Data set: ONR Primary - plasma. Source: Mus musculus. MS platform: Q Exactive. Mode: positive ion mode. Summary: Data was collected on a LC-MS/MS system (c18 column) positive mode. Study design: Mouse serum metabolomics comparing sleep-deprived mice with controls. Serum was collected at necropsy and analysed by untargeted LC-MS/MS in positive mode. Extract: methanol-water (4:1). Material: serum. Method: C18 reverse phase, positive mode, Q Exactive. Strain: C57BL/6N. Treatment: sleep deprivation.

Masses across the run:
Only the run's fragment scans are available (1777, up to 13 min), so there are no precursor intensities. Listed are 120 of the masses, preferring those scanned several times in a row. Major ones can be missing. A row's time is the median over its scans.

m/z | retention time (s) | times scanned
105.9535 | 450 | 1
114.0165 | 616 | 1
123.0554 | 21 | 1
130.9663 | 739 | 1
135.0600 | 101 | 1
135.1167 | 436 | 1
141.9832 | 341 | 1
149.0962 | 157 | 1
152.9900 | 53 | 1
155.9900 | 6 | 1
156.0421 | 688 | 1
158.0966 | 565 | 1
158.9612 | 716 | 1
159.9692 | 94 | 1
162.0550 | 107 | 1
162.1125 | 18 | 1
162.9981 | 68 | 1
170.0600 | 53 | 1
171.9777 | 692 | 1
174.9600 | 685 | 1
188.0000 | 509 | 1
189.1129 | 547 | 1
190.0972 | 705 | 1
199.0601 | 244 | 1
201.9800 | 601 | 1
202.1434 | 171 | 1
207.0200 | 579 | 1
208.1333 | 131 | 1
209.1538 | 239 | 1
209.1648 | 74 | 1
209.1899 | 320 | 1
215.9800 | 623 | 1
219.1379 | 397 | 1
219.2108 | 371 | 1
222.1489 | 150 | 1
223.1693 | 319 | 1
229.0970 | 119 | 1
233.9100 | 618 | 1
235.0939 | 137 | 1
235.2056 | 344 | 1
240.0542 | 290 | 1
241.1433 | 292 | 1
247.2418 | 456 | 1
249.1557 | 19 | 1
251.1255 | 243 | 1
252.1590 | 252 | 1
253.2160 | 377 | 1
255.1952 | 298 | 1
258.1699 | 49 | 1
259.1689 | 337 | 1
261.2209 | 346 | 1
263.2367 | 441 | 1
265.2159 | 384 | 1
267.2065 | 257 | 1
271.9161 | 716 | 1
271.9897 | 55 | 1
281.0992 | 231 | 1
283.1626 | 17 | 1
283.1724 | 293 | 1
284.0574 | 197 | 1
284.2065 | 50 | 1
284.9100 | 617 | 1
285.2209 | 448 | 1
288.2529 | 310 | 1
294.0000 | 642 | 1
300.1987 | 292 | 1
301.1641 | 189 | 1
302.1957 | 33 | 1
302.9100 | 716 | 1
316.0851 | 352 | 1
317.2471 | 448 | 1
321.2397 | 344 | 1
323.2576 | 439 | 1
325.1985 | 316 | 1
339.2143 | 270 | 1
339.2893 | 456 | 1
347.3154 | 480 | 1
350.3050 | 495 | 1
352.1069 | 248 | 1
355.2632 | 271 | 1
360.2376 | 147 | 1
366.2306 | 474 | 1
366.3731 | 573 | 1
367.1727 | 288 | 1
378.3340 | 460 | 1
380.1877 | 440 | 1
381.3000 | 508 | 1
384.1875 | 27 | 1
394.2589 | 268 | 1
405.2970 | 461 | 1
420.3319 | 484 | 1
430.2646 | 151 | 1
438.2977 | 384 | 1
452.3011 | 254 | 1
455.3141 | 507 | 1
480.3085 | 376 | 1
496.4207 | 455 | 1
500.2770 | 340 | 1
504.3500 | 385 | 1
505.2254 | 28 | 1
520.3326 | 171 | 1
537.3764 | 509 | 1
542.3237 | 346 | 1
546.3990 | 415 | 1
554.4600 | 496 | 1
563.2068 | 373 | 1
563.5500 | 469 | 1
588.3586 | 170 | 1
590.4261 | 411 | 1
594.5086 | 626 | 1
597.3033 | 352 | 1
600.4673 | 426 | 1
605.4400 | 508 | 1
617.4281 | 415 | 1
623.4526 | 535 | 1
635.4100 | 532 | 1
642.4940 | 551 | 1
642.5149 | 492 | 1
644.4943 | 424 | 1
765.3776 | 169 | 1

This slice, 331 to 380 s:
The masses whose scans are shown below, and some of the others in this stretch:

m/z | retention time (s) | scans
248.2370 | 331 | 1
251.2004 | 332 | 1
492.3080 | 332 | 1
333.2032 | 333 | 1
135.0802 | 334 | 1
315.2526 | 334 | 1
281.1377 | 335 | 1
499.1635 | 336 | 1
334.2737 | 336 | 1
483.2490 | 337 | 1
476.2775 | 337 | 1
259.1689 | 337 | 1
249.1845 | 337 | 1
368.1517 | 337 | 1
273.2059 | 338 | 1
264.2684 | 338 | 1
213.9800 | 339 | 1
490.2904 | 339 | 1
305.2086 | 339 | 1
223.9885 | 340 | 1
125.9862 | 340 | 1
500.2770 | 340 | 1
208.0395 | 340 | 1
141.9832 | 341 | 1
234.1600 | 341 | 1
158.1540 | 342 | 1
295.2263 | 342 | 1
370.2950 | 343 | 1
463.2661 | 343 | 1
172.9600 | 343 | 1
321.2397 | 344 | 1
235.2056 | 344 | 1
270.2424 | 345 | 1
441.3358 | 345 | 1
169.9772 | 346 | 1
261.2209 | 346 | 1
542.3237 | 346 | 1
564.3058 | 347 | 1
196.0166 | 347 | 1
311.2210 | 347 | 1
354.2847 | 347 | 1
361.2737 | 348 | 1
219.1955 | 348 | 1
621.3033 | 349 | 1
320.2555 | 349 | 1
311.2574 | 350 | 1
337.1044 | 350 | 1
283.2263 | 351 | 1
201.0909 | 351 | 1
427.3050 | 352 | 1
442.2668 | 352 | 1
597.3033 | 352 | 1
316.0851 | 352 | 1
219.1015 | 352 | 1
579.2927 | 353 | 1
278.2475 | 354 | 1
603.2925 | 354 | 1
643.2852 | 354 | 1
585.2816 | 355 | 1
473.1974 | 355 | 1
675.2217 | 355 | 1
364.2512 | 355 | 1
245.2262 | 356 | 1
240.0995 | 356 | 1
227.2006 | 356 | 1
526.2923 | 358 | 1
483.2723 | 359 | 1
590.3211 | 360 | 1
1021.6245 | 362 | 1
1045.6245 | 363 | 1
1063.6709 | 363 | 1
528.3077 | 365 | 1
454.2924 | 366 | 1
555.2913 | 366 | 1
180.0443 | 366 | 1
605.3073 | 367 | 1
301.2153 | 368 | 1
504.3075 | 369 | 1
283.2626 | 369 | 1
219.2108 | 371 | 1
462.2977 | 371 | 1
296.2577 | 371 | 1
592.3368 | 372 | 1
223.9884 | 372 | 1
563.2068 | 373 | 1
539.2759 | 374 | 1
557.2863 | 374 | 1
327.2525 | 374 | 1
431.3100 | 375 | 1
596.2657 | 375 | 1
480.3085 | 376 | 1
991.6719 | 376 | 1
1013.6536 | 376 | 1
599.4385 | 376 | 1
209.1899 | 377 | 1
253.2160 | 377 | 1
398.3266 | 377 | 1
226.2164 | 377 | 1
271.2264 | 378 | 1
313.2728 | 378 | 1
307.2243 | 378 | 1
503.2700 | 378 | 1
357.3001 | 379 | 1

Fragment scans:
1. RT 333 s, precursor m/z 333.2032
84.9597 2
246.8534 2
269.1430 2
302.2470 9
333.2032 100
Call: The ion is C18H30NaO4+. Another ion of the same compound would help confirm this.

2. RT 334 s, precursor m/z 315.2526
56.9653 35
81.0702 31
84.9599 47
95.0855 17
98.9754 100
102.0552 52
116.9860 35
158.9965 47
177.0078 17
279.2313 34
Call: Best ion formula, uncertain: C18H35O4+. Some main peaks are unassigned, so the spectrum may be mixed.

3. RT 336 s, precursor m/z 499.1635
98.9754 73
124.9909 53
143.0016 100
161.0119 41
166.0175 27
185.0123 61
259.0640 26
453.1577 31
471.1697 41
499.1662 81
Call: Precursor loses CO to 471.1697, CH2O2 to 453.1577. Formula: undetermined. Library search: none.

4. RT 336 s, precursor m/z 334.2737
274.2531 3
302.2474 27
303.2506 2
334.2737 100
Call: C21H36NO2+; most likely C21H35NO2 as [M+H]+. No structure assigned. Estimated probability 0.83.
Assigned peaks:
334.2737 precursor
302.2474 C20H32NO+
274.2531 C19H32N+

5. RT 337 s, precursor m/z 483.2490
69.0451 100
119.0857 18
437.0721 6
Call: Tentative formulas, best first: C27H35N2O6+, score 0.57. If C27H35N2O6+: fragment formulas: 119.0857 C9H11+, 69.0451 C3H5N2+. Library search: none.

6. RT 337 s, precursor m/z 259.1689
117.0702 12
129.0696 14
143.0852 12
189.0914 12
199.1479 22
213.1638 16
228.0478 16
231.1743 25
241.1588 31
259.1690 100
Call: The ion is C17H23O2+. Estimated probability 1.00.
Assigned peaks:
259.1690 precursor
241.1588 C17H21O+
231.1743 C16H23O+
213.1638 C16H21+
199.1479 C15H19+
189.0914 C12H13O2+
143.0852 C11H11+
129.0696 C10H9+
117.0702 C9H9+

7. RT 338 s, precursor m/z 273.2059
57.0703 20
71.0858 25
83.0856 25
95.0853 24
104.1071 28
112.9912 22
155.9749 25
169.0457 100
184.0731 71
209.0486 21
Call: Small ions: 95.0853 C7H11+, 83.0856 C6H11+, 71.0858 C5H11+, 57.0703 C4H9+. Formula: undetermined. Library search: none.

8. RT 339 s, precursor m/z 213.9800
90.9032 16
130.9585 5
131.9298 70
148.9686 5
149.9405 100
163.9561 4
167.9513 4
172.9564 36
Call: Reads as inorganic or metal-containing ion. Estimated probability 0.80.

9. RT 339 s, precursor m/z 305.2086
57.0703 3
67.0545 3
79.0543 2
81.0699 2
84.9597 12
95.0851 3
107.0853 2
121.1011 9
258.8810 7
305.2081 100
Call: The ion is C17H30NaO3+. Another ion of the same compound would help confirm this. Estimated probability 0.96.
Assigned peaks:
305.2081 precursor
121.1011 C9H13+
107.0853 C8H11+
95.0851 C7H11+
81.0699 C6H9+
79.0543 C6H7+
67.0545 C5H7+
57.0703 C4H9+

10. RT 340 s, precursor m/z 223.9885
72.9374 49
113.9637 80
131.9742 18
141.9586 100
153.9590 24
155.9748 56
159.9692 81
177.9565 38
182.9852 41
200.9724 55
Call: Reads as inorganic or metal-containing ion. Estimated probability 0.80.

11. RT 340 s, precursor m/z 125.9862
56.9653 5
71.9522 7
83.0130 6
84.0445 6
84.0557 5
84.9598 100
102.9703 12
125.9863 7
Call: Likely calcium adduct ion: CaC3H4NO2+. Estimated probability 0.65.

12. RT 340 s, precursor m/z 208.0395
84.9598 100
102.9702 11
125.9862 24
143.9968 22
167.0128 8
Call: Likely calcium adduct ion: CaC7H10N3O2+. Estimated probability 0.80.

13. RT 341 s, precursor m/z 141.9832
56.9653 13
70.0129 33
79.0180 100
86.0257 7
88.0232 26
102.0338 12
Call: Small ions: 79.0180 C5H3O+. Formula: undetermined. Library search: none.

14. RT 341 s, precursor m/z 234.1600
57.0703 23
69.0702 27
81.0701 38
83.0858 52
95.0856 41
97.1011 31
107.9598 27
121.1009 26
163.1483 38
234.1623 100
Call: Small ions: 163.1483 C12H19+, 121.1009 C9H13+, 97.1011 C7H13+, 95.0856 C7H11+, 83.0858 C6H11+, 81.0701 C6H9+, 69.0702 C5H9+, 57.0703 C4H9+. Tentative formulas, best first: C13H20N3O+, score 0.34. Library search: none.

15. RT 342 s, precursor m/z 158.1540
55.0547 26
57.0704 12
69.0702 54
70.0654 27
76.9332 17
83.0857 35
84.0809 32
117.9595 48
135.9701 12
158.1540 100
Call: C9H20NO+; most likely C9H19NO as [M+H]+. No structure assigned. Estimated probability 0.77.
Assigned peaks:
158.1540 precursor
84.0809 C5H10N+
83.0857 C6H11+
70.0654 C4H8N+
69.0702 C5H9+
57.0704 C4H9+
55.0547 C4H7+

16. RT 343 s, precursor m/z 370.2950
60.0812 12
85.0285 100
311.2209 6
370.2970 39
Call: C21H40NO4+; most likely C21H40NO4 as [M]+. No structure assigned. Estimated probability 0.89. Likely class: Fatty Acyls.
Assigned peaks:
370.2970 precursor
311.2209 C18H31O4+
85.0285 C4H5O2+
60.0812 C3H10N+

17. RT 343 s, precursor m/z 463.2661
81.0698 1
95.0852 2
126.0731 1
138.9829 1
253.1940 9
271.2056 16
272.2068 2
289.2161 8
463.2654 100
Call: Best ion formula, uncertain: C22H35N6O5+. This scan alone may not settle the call. Estimated probability 0.69.
Assigned peaks:
463.2654 precursor
95.0852 C7H11+
81.0698 C6H9+
Possible structures for C22H31N5O5 [M+NH4]+ (probability):
Admilparant, CCCN(C)C(=O)OCc1c(-c2ccc(OC3CCCC(C(=O)O)C3)c(C)n2)nnn1C 0.33
something else 0.67

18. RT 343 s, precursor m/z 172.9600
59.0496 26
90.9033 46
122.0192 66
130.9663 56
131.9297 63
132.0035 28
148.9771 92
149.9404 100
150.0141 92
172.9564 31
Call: Reads as inorganic or metal-containing ion. Estimated probability 0.80.

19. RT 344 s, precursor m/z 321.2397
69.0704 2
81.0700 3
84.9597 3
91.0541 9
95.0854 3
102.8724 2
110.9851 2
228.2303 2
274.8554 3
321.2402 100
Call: C18H34NaO3+; most likely C18H34O3 as [M+Na]+. No structure assigned. Estimated probability 0.71.
Assigned peaks:
321.2402 precursor
95.0854 C7H11+
91.0541 C7H7+
81.0700 C6H9+
69.0704 C5H9+
Possible structures for C18H34O3 [M+Na]+ (probability):
FA 18:1+1O, CCCCCCCCC1OC1CCCCCCCC(=O)O 0.46
methyl 2-tetradecyloxirane-2-carboxylate, CCCCCCCCCCCCCCC1(C(=O)OC)CO1 0.03
something else 0.51

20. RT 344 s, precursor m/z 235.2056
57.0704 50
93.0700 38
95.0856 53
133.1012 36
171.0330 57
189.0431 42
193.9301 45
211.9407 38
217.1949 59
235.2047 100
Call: The ion is C16H27O+. Estimated probability 0.99.
Assigned peaks:
235.2047 precursor
217.1949 C16H25+
133.1012 C10H13+
95.0856 C7H11+
93.0700 C7H9+
57.0704 C4H9+

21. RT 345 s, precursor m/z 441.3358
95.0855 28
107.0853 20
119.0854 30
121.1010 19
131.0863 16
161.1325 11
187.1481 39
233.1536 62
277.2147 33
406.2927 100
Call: The ion is C29H45O3+. Estimated probability 0.97.
Assigned peaks:
233.1536 C15H21O2+
187.1481 C14H19+
161.1325 C12H17+
131.0863 C10H11+
121.1010 C9H13+
119.0854 C9H11+
107.0853 C8H11+
95.0855 C7H11+
Possible structures for C29H44O3 [M+H]+ (probability):
Akebonic Acid, C=C1CCC2(C(=O)O)CCC3(C)C(=CCC4C5(C)CCC(O)C(C)(C)C5CCC43C)C2C1 0.19
CC1=CCC(C(=O)O)C2CCC3(C)C(=CCC4C5(C)CCC(O)C(C)(C)C5CCC43C)C12 0.04
Pfaffic acid, CC12CCC3(C(=O)O)C(C1)C1=CCC4C5(C)CCC(O)C(C)(C)C5CCC4(C)C1(C)CC23 0.03
something else 0.74

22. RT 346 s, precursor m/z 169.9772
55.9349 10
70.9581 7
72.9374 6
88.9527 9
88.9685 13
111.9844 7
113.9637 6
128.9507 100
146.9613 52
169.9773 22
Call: Reads as inorganic or metal-containing ion. Estimated probability 0.80.

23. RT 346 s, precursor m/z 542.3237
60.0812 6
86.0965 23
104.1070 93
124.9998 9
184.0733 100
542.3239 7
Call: lysophosphatidylcholine; LPC 20:5; C28H48NO7P; [M+H]+.
Assigned peaks:
542.3239 precursor
184.0733 C5H15NO4P+
124.9998 C2H6O4P+
104.1070 C5H14NO+
86.0965 C5H12N+
60.0812 C3H10N+

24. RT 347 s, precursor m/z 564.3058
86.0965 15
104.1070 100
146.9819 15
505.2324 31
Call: Comes out with scan 23, and the two masses fit one molecule, C28H48NO7P, as [M+H]+ there and [M+Na]+ here. Tentatively the lipid LPC 20:5 (C28H48NO7P, [M+Na]+). Estimated probability 0.51.
Assigned peaks:
505.2324 C25H39NaO7P+
146.9819 C2H5NaO4P+
104.1070 C5H14NO+
86.0965 C5H12N+

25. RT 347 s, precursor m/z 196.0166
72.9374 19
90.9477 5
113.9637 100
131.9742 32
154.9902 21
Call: Reads as inorganic or metal-containing ion. Estimated probability 0.80.

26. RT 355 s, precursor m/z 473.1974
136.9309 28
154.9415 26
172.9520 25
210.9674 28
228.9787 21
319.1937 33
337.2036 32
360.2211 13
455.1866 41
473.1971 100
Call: Precursor loses H2O to 455.1866. Formula: undetermined. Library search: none.

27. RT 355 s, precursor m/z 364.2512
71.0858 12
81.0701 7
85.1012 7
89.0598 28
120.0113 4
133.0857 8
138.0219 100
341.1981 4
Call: Tentative formulas, best first: C18H38NO4S+, score 0.88. If right, neutral C18H37NO4S, [M+H]+. If C18H38NO4S+: fragments: 138.0219 C3H8NO3S+, 120.0113 C3H6NO2S+, 85.1012 C6H13+, 81.0701 C6H9+, 71.0858 C5H11+. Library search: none.

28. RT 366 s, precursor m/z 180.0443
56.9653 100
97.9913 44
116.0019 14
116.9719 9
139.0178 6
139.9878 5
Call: Likely calcium adduct ion: CaC6H10N3O+. Estimated probability 0.94.

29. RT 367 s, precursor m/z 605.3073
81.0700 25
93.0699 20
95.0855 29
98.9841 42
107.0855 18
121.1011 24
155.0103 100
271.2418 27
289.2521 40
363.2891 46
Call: Best ion formula, uncertain: C29H50O11P+. Estimated probability 0.71.
Assigned peaks:
363.2891 C23H39O3+
289.2521 C20H33O+
271.2418 C20H31+
155.0103 C3H8O5P+
121.1011 C9H13+
107.0855 C8H11+
98.9841 H4O4P+
95.0855 C7H11+
93.0699 C7H9+
81.0700 C6H9+

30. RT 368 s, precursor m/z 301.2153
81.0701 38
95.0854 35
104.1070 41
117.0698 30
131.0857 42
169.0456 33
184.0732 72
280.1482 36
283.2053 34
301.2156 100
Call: Precursor loses H2O to 283.2053. Small ions: 131.0857 C10H11+, 117.0698 C9H9+, 95.0854 C7H11+, 81.0701 C6H9+. Formula: undetermined. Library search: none.

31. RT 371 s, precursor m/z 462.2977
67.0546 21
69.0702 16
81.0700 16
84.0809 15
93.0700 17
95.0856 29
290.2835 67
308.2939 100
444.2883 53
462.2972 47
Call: Probably LPE O-18:3, C23H44NO6P, as [M+H]+. Estimated probability 0.84.
Assigned peaks:
462.2972 precursor
444.2883 C23H43NO5P+
308.2939 C20H38NO+
290.2835 C20H36N+
95.0856 C7H11+
93.0700 C7H9+
84.0809 C5H10N+
81.0700 C6H9+
69.0702 C5H9+
67.0546 C5H7+

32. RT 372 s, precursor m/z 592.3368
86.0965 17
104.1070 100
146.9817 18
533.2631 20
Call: Probably LPC 22:5, C30H52NO7P, as [M+Na]+. Estimated probability 0.89.
Assigned peaks:
533.2631 C27H43NaO7P+
146.9817 C2H5NaO4P+
104.1070 C5H14NO+
86.0965 C5H12N+

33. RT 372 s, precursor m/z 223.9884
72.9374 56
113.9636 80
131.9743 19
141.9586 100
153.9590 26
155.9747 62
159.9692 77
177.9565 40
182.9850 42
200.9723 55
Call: Reads as inorganic or metal-containing ion. Estimated probability 0.80.

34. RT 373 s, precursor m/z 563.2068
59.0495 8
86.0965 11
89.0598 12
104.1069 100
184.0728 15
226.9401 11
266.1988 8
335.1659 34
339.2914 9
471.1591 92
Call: Small ions: 104.1069 C5H14NO+, 89.0598 C4H9O2+, 86.0965 C5H12N+, 59.0495 C3H7O+. Possible markers: 104.1069 (choline). Formula: undetermined. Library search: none.

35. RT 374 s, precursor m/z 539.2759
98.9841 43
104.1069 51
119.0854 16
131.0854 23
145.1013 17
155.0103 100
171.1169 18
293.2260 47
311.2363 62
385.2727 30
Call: Small ions: 171.1169 C13H15+, 145.1013 C11H13+, 131.0854 C10H11+, 119.0854 C9H11+, 104.1069 C5H14NO+. Possible markers: 104.1069 (choline). Formula: undetermined. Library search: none.

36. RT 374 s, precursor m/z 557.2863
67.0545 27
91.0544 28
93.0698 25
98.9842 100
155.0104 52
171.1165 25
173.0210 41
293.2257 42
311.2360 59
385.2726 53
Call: Small ions: 171.1165 C13H15+, 93.0698 C7H9+, 91.0544 C7H7+, 67.0545 C5H7+. Possible markers: 91.0544 (benzyl or tropylium). Formula: undetermined. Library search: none.

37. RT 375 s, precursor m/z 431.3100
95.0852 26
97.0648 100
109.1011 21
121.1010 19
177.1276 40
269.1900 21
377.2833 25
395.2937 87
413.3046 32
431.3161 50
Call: Small ions: 121.1010 C9H13+, 109.1011 C8H13+, 97.0648 C6H9O+, 95.0852 C7H11+. Formula: undetermined. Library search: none.

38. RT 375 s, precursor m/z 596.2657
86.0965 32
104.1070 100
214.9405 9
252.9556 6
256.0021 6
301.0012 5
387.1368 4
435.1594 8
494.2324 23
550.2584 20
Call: Small ions: 104.1070 C5H14NO+, 86.0965 C5H12N+. Possible markers: 104.1070 (choline). Formula: undetermined. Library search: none.

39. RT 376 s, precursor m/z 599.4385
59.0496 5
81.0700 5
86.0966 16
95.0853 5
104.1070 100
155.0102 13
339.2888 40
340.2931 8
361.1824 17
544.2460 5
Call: Tentatively the lipid LPC 21:0;O (C29H60NO8P, [M+NH4]+). Estimated probability 0.57.
Assigned peaks:
155.0102 C3H8O5P+
104.1070 C5H14NO+
95.0853 C7H11+
86.0966 C5H12N+
81.0700 C6H9+
59.0496 C3H7O+

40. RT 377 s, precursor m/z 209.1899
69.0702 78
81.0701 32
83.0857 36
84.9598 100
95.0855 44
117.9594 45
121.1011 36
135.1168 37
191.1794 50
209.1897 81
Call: The ion is C14H25O+. Estimated probability 1.00.
Assigned peaks:
209.1897 precursor
191.1794 C14H23+
135.1168 C10H15+
121.1011 C9H13+
95.0855 C7H11+
83.0857 C6H11+
81.0701 C6H9+
69.0702 C5H9+

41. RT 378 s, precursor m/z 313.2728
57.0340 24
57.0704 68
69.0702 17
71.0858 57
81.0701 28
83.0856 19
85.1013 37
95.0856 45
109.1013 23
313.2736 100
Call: Small ions: 109.1013 C8H13+, 95.0856 C7H11+, 85.1013 C6H13+, 83.0856 C6H11+, 81.0701 C6H9+, 71.0858 C5H11+, 69.0702 C5H9+, 57.0704 C4H9+, 57.0340 C3H5O+. Formula: undetermined. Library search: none.

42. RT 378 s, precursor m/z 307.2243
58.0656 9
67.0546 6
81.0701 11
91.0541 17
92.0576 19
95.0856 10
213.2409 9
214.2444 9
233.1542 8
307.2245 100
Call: Best ion formula, uncertain: C17H32NaO3+. Another ion of the same compound would help confirm this.

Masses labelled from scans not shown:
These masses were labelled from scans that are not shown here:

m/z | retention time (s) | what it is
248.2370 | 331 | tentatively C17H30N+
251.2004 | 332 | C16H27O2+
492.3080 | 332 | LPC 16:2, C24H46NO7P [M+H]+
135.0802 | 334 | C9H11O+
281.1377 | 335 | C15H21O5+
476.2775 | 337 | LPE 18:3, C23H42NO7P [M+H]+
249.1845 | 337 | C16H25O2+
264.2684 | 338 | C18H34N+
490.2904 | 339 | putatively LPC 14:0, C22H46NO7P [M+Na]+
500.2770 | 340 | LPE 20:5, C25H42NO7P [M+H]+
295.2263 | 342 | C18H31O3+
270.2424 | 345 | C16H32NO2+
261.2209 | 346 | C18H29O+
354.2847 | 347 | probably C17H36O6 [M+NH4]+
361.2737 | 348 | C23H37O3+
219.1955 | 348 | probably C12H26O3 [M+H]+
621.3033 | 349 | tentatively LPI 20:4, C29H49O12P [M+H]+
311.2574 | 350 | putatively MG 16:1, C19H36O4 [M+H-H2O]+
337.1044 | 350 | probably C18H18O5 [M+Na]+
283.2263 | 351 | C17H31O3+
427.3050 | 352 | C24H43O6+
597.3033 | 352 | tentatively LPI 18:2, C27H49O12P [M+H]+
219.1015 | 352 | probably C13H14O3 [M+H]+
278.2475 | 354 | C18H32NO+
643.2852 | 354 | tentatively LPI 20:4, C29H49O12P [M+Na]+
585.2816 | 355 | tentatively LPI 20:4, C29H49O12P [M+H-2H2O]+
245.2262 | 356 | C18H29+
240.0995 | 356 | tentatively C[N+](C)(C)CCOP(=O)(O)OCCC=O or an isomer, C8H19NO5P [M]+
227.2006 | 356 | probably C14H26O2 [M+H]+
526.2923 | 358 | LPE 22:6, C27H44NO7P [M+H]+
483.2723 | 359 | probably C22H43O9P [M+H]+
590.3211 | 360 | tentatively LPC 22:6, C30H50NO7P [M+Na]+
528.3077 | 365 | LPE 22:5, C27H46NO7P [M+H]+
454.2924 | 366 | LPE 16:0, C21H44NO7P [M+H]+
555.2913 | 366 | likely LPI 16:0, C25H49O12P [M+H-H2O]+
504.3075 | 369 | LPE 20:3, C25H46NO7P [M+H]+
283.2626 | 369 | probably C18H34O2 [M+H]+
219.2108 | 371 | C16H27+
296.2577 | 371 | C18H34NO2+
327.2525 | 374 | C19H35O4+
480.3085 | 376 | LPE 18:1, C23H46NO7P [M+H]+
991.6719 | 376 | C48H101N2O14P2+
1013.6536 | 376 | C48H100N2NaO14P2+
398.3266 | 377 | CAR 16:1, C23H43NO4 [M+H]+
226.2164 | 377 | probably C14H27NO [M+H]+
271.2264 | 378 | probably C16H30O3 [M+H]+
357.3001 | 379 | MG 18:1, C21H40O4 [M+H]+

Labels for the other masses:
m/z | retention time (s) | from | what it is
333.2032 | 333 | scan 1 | probably C18H30NaO4+
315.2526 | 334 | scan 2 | tentatively C18H35O4+ (the spectrum may be mixed)
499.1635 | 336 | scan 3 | not assigned
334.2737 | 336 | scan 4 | probably C21H35NO2 [M+H]+
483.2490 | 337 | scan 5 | not assigned
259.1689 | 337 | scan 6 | C17H23O2+
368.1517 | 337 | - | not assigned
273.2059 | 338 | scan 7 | not assigned
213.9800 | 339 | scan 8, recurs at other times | probably an inorganic or metal-containing ion (perhaps background, or a peak's tail)
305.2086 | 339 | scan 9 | probably C17H30NaO3+
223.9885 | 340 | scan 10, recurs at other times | probably an inorganic or metal-containing ion (perhaps background, or a peak's tail)
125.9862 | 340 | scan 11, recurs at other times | probably a calcium adduct ion (perhaps background, or a peak's tail)
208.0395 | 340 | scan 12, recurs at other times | probably a calcium adduct ion (perhaps background, or a peak's tail)
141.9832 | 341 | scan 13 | not assigned
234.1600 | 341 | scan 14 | not assigned
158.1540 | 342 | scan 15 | probably C9H19NO [M+H]+
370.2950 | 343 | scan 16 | probably C21H40NO4 [M]+
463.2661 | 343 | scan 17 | tentatively C22H35N6O5+
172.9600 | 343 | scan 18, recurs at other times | probably an inorganic or metal-containing ion (perhaps background, or a peak's tail)
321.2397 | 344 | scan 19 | probably C18H34O3 [M+Na]+
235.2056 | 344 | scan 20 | C16H27O+
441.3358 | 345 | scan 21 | C29H45O3+
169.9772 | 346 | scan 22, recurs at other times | probably an inorganic or metal-containing ion (perhaps background, or a peak's tail)
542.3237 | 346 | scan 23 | LPC 20:5, C28H48NO7P [M+H]+
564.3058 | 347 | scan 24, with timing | probably [M+Na]+ of the molecule that gives 542.3237 (LPC 20:5)
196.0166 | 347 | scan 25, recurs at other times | probably an inorganic or metal-containing ion (perhaps background, or a peak's tail)
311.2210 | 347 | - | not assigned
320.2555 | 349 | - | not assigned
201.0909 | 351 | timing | probably [M+H-H2O]+ of the molecule that gives 219.1015 (C13H14O3)
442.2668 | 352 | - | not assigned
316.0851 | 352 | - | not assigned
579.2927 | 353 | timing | probably [M+H-H2O]+ of the molecule that gives 597.3033 (tentatively LPI 18:2)
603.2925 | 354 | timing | probably [M+H-H2O]+ of the molecule that gives 585.2816 (tentatively LPI 20:4)
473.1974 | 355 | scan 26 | not assigned
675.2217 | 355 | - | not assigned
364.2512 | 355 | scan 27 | not assigned
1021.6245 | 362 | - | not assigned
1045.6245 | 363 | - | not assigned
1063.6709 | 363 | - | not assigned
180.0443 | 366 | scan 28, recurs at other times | probably a calcium adduct ion (perhaps background, or a peak's tail)
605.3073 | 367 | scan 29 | tentatively C29H50O11P+
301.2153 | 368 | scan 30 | not assigned
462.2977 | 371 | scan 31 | likely LPE O-18:3, C23H44NO6P [M+H]+
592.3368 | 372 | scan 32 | likely LPC 22:5, C30H52NO7P [M+Na]+
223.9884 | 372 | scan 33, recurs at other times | probably an inorganic or metal-containing ion (perhaps background, or a peak's tail)
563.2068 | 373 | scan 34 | not assigned
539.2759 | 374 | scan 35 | not assigned
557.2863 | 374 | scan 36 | not assigned
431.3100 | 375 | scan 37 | not assigned
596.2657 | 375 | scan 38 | not assigned
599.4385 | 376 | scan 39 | tentatively LPC 21:0;O, C29H60NO8P [M+NH4]+
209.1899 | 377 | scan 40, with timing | probably [M+H-NH3]+ of the molecule that gives 226.2164 (C14H27NO)
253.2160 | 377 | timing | probably [M+H-H2O]+ of the molecule that gives 271.2264 (C16H30O3)
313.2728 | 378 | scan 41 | not assigned
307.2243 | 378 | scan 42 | tentatively C17H32NaO3+
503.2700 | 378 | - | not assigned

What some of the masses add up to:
- At 346 s, 2 masses probably come from one molecule, LPC 20:5 (C28H48NO7P): 542.3237 [M+H]+ and 564.3058 [M+Na]+.
- At 352 s, 2 masses probably come from one molecule, tentatively LPI 18:2 (C27H49O12P): 597.3033 [M+H]+ and 579.2927 [M+H-H2O]+.
- At 352 s, 2 masses probably come from one molecule, C13H14O3: 219.1015 [M+H]+ and 201.0909 [M+H-H2O]+.
- At 355 s, 2 masses probably come from one molecule, tentatively LPI 20:4 (C29H49O12P): 585.2816 [M+H-2H2O]+ and 603.2925 [M+H-H2O]+.
- At 377 s, 2 masses probably come from one molecule, C14H27NO: 226.2164 [M+H]+ and 209.1899 [M+H-NH3]+.
- At 378 s, 2 masses probably come from one molecule, C16H30O3: 271.2264 [M+H]+ and 253.2160 [M+H-H2O]+.